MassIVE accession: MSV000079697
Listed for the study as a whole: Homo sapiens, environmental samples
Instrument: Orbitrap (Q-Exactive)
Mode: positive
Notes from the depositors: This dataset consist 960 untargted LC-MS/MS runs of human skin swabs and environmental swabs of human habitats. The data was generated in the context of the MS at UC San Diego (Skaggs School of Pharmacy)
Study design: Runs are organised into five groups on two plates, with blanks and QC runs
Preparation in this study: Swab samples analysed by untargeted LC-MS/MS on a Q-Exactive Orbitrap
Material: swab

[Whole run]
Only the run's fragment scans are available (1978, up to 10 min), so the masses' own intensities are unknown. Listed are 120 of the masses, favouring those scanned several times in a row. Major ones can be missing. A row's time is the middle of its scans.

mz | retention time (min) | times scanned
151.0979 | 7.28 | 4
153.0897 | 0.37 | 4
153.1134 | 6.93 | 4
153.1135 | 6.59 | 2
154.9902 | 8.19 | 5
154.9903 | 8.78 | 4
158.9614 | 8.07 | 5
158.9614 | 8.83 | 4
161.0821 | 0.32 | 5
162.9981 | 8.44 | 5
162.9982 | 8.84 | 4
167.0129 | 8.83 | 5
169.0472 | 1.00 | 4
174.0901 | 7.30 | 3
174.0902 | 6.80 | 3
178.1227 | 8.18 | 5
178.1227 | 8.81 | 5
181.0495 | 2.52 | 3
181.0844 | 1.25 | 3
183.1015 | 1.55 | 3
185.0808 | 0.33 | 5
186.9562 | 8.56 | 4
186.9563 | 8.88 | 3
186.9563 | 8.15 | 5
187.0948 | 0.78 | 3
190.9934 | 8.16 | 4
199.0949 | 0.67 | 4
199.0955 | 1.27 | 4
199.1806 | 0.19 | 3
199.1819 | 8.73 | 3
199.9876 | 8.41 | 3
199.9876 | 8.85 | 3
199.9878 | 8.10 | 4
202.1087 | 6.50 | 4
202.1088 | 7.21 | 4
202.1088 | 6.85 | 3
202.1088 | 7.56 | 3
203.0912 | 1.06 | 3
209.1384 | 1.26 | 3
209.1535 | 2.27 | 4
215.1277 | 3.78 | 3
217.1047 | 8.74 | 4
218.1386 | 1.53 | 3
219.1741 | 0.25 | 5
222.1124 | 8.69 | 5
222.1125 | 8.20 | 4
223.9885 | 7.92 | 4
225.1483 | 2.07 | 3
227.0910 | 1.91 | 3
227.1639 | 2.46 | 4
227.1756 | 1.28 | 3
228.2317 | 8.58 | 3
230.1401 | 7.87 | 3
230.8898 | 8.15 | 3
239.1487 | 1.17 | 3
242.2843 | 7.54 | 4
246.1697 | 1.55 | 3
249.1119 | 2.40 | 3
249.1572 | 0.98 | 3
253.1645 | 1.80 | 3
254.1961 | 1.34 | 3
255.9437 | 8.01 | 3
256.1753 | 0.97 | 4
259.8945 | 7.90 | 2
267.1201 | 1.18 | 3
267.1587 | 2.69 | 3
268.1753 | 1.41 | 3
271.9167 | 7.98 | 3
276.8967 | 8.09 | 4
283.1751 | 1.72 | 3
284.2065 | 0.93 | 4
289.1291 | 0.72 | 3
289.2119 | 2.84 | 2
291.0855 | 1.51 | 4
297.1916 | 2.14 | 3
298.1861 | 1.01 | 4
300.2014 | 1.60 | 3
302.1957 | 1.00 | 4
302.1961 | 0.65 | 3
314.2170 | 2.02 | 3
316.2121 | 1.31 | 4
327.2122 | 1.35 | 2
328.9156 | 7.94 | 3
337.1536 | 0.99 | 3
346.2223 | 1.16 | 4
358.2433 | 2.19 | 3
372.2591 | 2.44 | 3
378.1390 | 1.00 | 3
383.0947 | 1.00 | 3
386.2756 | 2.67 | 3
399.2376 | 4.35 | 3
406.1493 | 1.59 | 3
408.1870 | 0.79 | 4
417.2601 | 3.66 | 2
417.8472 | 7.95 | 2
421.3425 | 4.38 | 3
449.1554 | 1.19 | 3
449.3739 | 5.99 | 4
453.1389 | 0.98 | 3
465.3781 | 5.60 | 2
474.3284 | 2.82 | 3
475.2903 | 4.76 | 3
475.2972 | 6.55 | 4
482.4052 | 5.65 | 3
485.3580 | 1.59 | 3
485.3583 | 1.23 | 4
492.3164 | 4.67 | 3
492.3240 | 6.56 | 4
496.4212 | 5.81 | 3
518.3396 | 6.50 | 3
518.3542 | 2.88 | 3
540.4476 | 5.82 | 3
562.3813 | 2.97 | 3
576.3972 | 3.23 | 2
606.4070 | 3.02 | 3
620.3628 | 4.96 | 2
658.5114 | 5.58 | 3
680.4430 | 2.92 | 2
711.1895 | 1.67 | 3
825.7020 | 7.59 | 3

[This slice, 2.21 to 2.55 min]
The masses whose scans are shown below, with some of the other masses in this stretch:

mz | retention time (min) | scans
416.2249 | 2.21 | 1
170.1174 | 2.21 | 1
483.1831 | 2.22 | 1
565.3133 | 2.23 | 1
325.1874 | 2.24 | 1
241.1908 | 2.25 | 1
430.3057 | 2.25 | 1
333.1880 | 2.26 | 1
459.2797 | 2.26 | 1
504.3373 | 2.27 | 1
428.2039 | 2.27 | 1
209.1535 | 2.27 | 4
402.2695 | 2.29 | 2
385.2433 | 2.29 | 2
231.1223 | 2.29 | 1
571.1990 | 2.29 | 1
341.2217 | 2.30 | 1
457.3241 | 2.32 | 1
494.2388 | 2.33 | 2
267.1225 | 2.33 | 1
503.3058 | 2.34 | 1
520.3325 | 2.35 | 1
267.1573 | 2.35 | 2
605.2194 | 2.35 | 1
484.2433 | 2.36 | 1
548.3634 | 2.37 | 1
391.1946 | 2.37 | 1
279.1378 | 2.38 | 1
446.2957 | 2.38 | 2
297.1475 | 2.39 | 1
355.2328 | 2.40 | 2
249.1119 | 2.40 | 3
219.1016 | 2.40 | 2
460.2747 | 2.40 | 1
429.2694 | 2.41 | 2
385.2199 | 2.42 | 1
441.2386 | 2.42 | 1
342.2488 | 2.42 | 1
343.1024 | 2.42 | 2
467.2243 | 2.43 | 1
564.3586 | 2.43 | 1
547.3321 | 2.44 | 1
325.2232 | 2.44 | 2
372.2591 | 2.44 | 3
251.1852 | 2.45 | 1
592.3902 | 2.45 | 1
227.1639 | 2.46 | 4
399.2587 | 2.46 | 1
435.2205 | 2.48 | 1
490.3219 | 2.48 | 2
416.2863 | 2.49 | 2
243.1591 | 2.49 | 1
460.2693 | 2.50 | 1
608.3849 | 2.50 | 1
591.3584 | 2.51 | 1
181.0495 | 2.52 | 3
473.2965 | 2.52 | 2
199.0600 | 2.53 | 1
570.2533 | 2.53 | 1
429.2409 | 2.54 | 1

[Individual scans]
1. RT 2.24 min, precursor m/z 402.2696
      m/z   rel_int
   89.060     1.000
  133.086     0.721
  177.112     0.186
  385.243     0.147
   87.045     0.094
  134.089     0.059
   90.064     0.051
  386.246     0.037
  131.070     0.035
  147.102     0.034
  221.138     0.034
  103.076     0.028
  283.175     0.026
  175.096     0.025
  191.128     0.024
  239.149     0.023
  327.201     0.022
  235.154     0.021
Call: Assigned ions: 385.243 C17H37O9+, 89.060 C4H9O2+, 87.045 C4H7O2+. C17H40NO9+; most likely C17H36O9 as [M+NH4]+. No structure assigned. Class: Organooxygen compounds.
Structure candidates for C17H36O9 [M+NH4]+, most likely first:
COCCOCCOCCOCCOCCOCCOCCOCCO 0.23
OCCOCCOCCOCCCOCCOCCOCCOCCO (in silico) 0.06
OCCOCCOCCCOCCOCCOCCOCCOCCO (in silico) 0.03
something else 0.68

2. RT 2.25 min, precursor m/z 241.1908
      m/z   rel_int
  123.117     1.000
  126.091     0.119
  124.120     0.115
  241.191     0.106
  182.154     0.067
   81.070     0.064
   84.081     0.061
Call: Peaks explained: 126.091 C7H12NO+, 123.117 C9H15+. Ion formula C13H25N2O2+; adduct and structure open.

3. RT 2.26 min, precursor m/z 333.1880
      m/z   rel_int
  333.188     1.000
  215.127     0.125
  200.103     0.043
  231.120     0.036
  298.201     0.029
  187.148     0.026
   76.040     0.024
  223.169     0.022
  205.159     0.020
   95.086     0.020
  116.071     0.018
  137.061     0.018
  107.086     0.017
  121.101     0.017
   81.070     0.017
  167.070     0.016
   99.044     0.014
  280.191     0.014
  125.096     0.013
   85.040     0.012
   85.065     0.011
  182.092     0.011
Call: C14H30NaO7+; most likely C14H30O7 as [M+Na]+. No structure assigned. This ion alone may not settle the call.

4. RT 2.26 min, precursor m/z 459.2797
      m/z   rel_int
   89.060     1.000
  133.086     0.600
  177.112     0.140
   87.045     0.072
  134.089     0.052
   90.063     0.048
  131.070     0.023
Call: Tentative: decaethylene glycol (C20H42O11, [M+H]+), OCCOCCOCCOCCOCCOCCOCCOCCOCCOCCO, or a close isomer. Belongs to Organooxygen compounds.

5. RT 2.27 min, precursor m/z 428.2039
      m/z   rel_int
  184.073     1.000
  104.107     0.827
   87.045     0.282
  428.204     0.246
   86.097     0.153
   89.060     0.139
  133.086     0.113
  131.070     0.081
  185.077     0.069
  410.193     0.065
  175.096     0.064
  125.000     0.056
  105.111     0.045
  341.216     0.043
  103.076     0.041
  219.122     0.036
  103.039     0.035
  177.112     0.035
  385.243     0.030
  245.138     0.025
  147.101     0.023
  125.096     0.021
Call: [M+H]+ of LPC 9:1;O2, C17H34NO9P.

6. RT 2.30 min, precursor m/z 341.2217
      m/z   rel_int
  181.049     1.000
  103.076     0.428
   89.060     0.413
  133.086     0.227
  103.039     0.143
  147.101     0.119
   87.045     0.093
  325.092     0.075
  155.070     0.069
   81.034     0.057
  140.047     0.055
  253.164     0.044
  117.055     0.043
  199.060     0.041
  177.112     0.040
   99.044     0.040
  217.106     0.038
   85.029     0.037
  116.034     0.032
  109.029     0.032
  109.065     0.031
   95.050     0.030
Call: Fragments with one fitting formula: 147.101 C7H15O3+, 103.076 C5H11O2+, 103.039 C4H7O3+, 89.060 C4H9O2+, 87.045 C4H7O2+. Often a marker: 89.060 (polyethylene glycol unit); isomers are possible. Formula: undetermined. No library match.

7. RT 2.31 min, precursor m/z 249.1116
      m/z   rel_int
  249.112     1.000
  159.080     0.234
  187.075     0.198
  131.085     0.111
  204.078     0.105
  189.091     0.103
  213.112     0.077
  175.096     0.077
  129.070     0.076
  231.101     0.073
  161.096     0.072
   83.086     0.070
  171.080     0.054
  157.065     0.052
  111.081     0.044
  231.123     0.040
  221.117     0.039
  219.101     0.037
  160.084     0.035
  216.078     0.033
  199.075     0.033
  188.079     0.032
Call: Assigned ions: 187.075 C12H11O2+, 159.080 C11H11O+, 131.085 C10H11+. Ion formula C14H17O4+; adduct and structure open.

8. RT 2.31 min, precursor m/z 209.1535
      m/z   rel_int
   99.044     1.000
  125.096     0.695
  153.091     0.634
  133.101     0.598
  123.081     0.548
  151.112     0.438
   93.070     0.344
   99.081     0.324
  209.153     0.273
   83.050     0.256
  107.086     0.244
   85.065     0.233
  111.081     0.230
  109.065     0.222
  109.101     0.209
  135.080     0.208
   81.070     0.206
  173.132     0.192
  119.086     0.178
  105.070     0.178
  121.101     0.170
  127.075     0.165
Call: Ion formula C13H21O2+; adduct and structure open.

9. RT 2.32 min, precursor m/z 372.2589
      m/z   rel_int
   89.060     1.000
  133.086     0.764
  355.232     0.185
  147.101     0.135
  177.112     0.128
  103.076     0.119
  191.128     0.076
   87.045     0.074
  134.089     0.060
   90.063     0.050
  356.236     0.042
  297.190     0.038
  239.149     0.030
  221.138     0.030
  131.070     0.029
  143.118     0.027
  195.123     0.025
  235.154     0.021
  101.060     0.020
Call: Fragment formulas: 355.232 C16H35O8+, 89.060 C4H9O2+. C16H38NO8+; most likely C16H34O8 as [M+NH4]+. No structure assigned. Class: Organooxygen compounds.
Structure candidates for C16H34O8 [M+NH4]+, most likely first:
COCCOCCOCCOCCOCCOCCOCCOC 0.08
CC(O)COC(C)COCCOCCOCCOCCOCCO (in silico) 0.06
OCCCOCCOCCOCCOCCOCCOCCCO 0.04
something else 0.82

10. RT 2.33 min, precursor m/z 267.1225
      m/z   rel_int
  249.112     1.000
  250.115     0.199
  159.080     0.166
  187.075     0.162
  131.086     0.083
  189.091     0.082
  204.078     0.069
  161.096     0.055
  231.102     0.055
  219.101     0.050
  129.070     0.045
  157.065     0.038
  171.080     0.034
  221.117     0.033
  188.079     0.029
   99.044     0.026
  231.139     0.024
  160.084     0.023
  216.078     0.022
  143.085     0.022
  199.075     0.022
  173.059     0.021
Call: Fragments: 249.112 C14H17O4+, 159.080 C11H11O+. C14H19O5+; most likely C14H18O5 as [M+H]+. No structure assigned.

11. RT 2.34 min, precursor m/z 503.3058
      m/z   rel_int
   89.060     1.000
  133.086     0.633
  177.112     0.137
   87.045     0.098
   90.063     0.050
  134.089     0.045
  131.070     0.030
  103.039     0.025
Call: Fragments: 89.060 C4H9O2+, 87.045 C4H7O2+. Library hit: undecaethylene glycol; C22H46O12; [M+H]+; O(CCOCCOCCO)CCOCCOCCOCCOCCOCCOCCOCCO. Class: Organic oxygen compounds > Organooxygen compounds.

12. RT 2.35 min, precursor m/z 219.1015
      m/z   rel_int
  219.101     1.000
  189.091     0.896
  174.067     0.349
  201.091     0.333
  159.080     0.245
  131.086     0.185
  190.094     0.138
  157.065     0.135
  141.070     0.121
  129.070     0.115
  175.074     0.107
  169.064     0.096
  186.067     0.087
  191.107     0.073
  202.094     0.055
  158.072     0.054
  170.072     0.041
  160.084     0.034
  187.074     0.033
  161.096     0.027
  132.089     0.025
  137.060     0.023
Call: Ion formula C13H15O3+; adduct and structure open.

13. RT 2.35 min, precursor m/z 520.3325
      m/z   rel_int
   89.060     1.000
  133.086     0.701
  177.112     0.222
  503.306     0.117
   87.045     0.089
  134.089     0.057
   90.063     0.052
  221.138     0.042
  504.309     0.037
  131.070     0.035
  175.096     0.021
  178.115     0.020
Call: Elutes with scan 11, and together they fit one molecule, C22H46O12, as [M+H]+ there and [M+NH4]+ here. Assigned product ions: 503.306 C22H47O12+, 89.060 C4H9O2+. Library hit: undecaethylene glycol; C22H46O12; [M+NH4]+; O(CCOCCOCCOCCOCCO)CCOCCOCCOCCOCCOCCO. Stereochemistry is not determined. Compound class: Organic oxygen compounds > Organooxygen compounds.

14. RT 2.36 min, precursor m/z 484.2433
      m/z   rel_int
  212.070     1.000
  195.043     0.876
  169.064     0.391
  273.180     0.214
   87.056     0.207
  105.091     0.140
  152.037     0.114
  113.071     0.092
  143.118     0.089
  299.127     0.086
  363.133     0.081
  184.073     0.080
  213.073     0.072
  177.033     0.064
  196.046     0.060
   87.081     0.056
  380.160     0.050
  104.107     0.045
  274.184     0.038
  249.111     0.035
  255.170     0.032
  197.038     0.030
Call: Fragments with one fitting formula: 143.118 C7H15N2O+, 113.071 C5H9N2O+, 105.091 C5H13O2+, 87.081 C5H11O+, 87.056 C3H7N2O+. Formula: undetermined. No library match.

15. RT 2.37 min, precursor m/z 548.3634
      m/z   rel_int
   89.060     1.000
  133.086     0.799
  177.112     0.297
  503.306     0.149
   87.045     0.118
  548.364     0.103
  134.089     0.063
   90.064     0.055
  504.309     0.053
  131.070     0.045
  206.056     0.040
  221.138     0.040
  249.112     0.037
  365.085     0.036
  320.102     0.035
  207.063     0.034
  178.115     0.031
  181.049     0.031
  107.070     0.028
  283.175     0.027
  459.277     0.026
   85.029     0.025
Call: C24H54NO12+; most likely C24H50O12 as [M+NH4]+. No structure assigned. Class: Organooxygen compounds.
Structure candidates for C24H50O12 [M+NH4]+, most likely first:
CCOCCOCCOCCOCCOCCOCCOCCOCCOCCOCCOCCO (in silico) 0.13
something else 0.87

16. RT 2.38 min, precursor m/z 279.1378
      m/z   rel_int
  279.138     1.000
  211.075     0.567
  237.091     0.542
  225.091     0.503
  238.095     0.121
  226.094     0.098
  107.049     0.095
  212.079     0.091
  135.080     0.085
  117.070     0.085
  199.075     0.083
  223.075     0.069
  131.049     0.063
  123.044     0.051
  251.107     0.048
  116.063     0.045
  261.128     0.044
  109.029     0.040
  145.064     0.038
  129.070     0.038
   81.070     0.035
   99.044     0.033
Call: Ion formula C19H19O2+; adduct and structure open.

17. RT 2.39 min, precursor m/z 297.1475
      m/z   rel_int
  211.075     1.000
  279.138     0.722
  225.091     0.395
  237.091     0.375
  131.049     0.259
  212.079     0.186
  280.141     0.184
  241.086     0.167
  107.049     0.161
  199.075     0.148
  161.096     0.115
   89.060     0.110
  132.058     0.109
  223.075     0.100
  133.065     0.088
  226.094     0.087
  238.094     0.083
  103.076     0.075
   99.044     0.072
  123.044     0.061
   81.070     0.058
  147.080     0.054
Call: Assigned ions: 279.138 C19H19O2+, 241.086 C15H13O3+, 237.091 C16H13O2+, 225.091 C15H13O2+, 211.075 C14H11O2+, 131.049 C9H7O+. C19H21O3+; most likely C19H20O3 as [M+H]+. No structure assigned.
Structure candidates for C19H20O3 [M+H]+, most likely first:
Acerogenin L, O=C1CCCCc2ccc(cc2)Oc2cc(ccc2O)CC1 0.06
Oc1ccc2cc1Oc1ccc(cc1)CCC(O)CCC=C2 (in silico) 0.04
something else 0.90

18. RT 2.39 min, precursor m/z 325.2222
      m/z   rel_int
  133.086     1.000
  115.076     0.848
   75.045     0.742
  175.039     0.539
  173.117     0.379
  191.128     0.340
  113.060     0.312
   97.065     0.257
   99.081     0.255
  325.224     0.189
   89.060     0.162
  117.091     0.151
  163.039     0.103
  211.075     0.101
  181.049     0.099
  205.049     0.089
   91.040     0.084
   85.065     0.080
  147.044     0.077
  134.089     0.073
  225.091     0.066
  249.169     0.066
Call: Peaks explained: 191.128 C9H19O4+, 173.117 C9H17O3+, 115.076 C6H11O2+, 113.060 C6H9O2+, 97.065 C6H9O+, 75.045 C3H7O2+. C15H33O7+; most likely C15H32O7 as [M+H]+. No structure assigned. Class: Organooxygen compounds.
Structure candidates for C15H32O7 [M+H]+, most likely first:
CC(O)COCC(COCC(C)OCC(C)O)OCC(C)O 0.10
something else 0.90

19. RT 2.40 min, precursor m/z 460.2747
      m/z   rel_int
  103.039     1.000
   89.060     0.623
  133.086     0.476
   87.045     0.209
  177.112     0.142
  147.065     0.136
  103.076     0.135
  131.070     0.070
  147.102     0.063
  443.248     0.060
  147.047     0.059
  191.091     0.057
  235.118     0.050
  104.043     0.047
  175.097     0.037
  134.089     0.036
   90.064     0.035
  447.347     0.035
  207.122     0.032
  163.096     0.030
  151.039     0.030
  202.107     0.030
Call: C19H42NO11+; most likely C19H38O11 as [M+NH4]+. No structure assigned. Class: Carboxylic acids and derivatives.
Structure candidates for C19H38O11 [M+NH4]+, most likely first:
O=C(O)CCOCCOCCOCCOCCOCCOCCOCCOCCO 0.11
COC(=O)COCCOCCOCCOCCOCCOCCOCCOCCO 0.09
something else 0.80

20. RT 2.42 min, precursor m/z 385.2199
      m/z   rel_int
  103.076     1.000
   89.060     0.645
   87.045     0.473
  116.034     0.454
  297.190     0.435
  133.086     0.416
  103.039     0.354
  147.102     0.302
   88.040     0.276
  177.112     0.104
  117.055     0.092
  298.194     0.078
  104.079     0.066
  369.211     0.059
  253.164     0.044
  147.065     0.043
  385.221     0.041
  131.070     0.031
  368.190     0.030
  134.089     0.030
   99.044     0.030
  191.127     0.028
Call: Best ion formula, uncertain: C18H34NaO7+. This ion alone may not settle the call.

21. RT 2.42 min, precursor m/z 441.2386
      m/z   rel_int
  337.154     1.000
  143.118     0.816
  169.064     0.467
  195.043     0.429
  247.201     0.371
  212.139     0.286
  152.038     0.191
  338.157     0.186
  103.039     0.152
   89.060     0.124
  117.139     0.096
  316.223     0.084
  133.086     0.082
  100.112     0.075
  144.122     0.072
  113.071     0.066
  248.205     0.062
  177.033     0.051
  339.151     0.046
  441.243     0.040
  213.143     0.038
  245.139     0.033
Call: Fragments with one fitting formula: 143.118 C7H15N2O+, 117.139 C6H17N2+, 103.039 C4H7O3+, 100.112 C6H14N+, 89.060 C4H9O2+. Formula: undetermined. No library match.

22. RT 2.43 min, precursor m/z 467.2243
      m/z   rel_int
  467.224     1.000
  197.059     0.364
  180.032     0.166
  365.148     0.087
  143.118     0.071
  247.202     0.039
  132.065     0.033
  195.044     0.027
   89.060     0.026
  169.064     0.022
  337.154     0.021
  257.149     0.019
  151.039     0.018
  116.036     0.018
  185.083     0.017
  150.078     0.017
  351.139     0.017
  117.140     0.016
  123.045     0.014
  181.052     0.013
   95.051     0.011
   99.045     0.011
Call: Best ion formula, uncertain: C19H40KO10+. This ion alone may not settle the call.

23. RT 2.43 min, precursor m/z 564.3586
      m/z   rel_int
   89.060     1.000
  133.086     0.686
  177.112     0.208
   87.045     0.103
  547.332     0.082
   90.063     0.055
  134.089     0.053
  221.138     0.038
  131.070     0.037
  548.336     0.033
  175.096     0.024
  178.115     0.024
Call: Losses: H3N (ammonia) to 547.332. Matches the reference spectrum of dodecaethylene glycol. Formula C24H50O13, ion [M+NH4]+, structure OCCOCCOCCOCCOCCOCCOCCOCCOCCOCCOCCOCCO. Regioisomers cannot be ruled out by MS2. Class: Organooxygen compounds.

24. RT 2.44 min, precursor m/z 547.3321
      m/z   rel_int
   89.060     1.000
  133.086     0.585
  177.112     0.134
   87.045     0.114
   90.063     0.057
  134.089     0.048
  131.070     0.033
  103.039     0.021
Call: Elutes with scan 23, and the two masses fit one molecule, C24H50O13, as [M+NH4]+ there and [M+H]+ here. Likely dodecaethylene glycol, OCCOCCOCCOCCOCCOCCOCCOCCOCCOCCOCCOCCO (C24H50O13, [M+H]+). Class: Organooxygen compounds.
Structure candidates for C24H50O13 [M+H]+, most likely first:
dodecaethylene glycol, OCCOCCOCCOCCOCCOCCOCCOCCOCCOCCOCCOCCO 0.84
something else 0.16

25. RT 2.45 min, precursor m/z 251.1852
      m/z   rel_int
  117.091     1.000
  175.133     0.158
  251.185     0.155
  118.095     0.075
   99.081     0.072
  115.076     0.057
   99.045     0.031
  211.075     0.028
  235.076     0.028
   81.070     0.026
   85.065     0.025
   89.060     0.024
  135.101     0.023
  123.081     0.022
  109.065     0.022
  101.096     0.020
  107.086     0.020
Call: C12H27O5+; most likely C12H26O5 as [M+H]+. No structure assigned. Class: Organooxygen compounds.

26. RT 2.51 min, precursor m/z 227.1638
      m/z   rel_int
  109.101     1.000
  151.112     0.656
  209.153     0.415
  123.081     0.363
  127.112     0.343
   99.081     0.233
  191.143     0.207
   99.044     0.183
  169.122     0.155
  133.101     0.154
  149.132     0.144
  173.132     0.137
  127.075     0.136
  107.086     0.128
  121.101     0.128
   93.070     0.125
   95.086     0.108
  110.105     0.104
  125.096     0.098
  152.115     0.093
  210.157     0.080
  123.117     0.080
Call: Level 3: related to the [M+H]+ ion of 7-methylidene-10-oxo-4-propan-2-ylundec-5-enoic acid, C=C(C=CC(CCC(=O)O)C(C)C)CCC(C)=O, with -C2H2 (-26.0157 Da). (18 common, 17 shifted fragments) Formula C13H22O3, [M+H]+. The link is tentative.

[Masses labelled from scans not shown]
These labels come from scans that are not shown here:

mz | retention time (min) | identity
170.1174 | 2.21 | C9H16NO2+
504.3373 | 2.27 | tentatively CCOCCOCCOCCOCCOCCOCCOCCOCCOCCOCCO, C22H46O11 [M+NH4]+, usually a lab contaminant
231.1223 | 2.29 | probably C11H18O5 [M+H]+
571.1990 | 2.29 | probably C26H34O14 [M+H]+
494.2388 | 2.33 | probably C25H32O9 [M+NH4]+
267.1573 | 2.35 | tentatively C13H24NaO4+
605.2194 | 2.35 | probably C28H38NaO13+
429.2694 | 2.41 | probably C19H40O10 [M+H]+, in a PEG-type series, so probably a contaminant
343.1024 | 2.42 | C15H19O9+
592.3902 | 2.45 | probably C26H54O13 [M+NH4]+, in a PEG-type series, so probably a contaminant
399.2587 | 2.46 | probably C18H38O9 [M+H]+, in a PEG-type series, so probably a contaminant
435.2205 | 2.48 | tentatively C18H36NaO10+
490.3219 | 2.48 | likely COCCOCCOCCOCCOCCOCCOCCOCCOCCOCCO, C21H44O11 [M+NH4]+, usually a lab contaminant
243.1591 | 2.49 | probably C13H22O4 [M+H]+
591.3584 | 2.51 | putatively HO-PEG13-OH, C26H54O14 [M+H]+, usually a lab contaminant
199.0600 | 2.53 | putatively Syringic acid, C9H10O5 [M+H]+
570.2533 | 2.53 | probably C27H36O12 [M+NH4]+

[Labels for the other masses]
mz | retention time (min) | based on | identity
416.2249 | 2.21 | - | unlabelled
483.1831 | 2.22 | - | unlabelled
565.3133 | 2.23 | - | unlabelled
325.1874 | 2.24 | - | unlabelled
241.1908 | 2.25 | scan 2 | C13H25N2O2+
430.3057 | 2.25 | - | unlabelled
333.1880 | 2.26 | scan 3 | probably C14H30O7 [M+Na]+
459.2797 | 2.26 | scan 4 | tentatively decaethylene glycol or an isomer, C20H42O11 [M+H]+, usually a lab contaminant
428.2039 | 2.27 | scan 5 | LPC 9:1;O2, C17H34NO9P [M+H]+
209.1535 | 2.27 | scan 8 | C13H21O2+
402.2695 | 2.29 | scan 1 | probably C17H36O9 [M+NH4]+, in a PEG-type series, so probably a contaminant
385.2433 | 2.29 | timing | probably [M+H]+ of the molecule that gives 402.2695 (C17H36O9), in a PEG-type series, so probably a contaminant
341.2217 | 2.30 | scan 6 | unlabelled
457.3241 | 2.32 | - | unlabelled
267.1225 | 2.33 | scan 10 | probably C14H18O5 [M+H]+
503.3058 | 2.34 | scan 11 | putatively undecaethylene glycol, C22H46O12 [M+H]+, usually a lab contaminant
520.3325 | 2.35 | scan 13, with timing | probably [M+NH4]+ of the molecule that gives 503.3058 (putatively undecaethylene glycol), usually a lab contaminant
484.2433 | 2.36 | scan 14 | unlabelled
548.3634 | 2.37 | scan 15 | probably C24H50O12 [M+NH4]+, in a PEG-type series, so probably a contaminant
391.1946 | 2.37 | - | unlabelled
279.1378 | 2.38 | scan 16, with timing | probably [M+H-H2O]+ of the molecule that gives 297.1475 (C19H20O3)
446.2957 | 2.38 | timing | probably [M+NH4]+ of the molecule that gives 429.2694 (C19H40O10), in a PEG-type series, so probably a contaminant
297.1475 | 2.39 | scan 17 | probably C19H20O3 [M+H]+
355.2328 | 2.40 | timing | probably [M+H]+ of the molecule that gives 372.2591 (C16H34O8), in a PEG-type series, so probably a contaminant
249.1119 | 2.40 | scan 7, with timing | probably [M+H-H2O]+ of the molecule that gives 267.1225 (C14H18O5)
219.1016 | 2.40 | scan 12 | C13H15O3+
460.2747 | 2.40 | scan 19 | probably C19H38O11 [M+NH4]+
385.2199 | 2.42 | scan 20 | tentatively C18H34NaO7+
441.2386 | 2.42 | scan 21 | unlabelled
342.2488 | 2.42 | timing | probably [M+NH4]+ of the molecule that gives 325.2232 (C15H32O7), in a PEG-type series, so probably a contaminant
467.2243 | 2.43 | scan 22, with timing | probably [M+K]+ of the molecule that gives 429.2694 (C19H40O10), in a PEG-type series, so probably a contaminant
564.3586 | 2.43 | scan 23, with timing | probably [M+NH4]+ of the molecule that gives 547.3321 (likely dodecaethylene glycol), usually a lab contaminant
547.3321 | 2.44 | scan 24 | likely dodecaethylene glycol, C24H50O13 [M+H]+, usually a lab contaminant
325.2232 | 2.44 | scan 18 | probably C15H32O7 [M+H]+, in a PEG-type series, so probably a contaminant
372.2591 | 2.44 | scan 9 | probably C16H34O8 [M+NH4]+, in a PEG-type series, so probably a contaminant
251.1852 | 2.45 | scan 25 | probably C12H26O5 [M+H]+
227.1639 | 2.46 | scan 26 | probably C13H22O3 [M+H]+
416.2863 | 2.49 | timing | probably [M+NH4]+ of the molecule that gives 399.2587 (C18H38O9), in a PEG-type series, so probably a contaminant
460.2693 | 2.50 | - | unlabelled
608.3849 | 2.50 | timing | probably [M+NH4]+ of the molecule that gives 591.3584 (putatively HO-PEG13-OH), usually a lab contaminant
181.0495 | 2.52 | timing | probably [M+H-H2O]+ of the molecule that gives 199.0600 (putatively Syringic acid)
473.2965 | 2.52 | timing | probably [M+H]+ of the molecule that gives 490.3219 (likely COCCOCCOCCOCCOCCOCCOCCOCCOCCOCCO), usually a lab contaminant
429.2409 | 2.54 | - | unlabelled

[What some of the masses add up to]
- At 2.29 min, 2 masses probably come from one molecule, C17H36O9, in a PEG-type series, so probably a contaminant: 402.2695 [M+NH4]+ and 385.2433 [M+H]+.
- At 2.33 min, 2 masses probably come from one molecule, C14H18O5: 267.1225 [M+H]+ and 249.1119 [M+H-H2O]+.
- At 2.34 min, 2 masses probably come from one molecule, putatively undecaethylene glycol (C22H46O12), usually a lab contaminant: 503.3058 [M+H]+ and 520.3325 [M+NH4]+.
- At 2.39 min, 2 masses probably come from one molecule, C19H20O3: 297.1475 [M+H]+ and 279.1378 [M+H-H2O]+.
- At 2.41 min, 3 masses probably come from one molecule, C19H40O10, in a PEG-type series, so probably a contaminant: 429.2694 [M+H]+, 446.2957 [M+NH4]+ and 467.2243 [M+K]+.
- At 2.44 min, 2 masses probably come from one molecule, likely dodecaethylene glycol (C24H50O13), usually a lab contaminant: 547.3321 [M+H]+ and 564.3586 [M+NH4]+.
- At 2.44 min, 2 masses probably come from one molecule, C15H32O7, in a PEG-type series, so probably a contaminant: 325.2232 [M+H]+ and 342.2488 [M+NH4]+.
- At 2.44 min, 2 masses probably come from one molecule, C16H34O8, in a PEG-type series, so probably a contaminant: 372.2591 [M+NH4]+ and 355.2328 [M+H]+.
- At 2.46 min, 2 masses probably come from one molecule, C18H38O9, in a PEG-type series, so probably a contaminant: 399.2587 [M+H]+ and 416.2863 [M+NH4]+.
- At 2.48 min, 2 masses probably come from one molecule, likely COCCOCCOCCOCCOCCOCCOCCOCCOCCOCCO (C21H44O11), usually a lab contaminant: 490.3219 [M+NH4]+ and 473.2965 [M+H]+.
- At 2.51 min, 2 masses probably come from one molecule, putatively HO-PEG13-OH (C26H54O14), usually a lab contaminant: 591.3584 [M+H]+ and 608.3849 [M+NH4]+.
- At 2.53 min, 2 masses probably come from one molecule, putatively Syringic acid (C9H10O5): 199.0600 [M+H]+ and 181.0495 [M+H-H2O]+.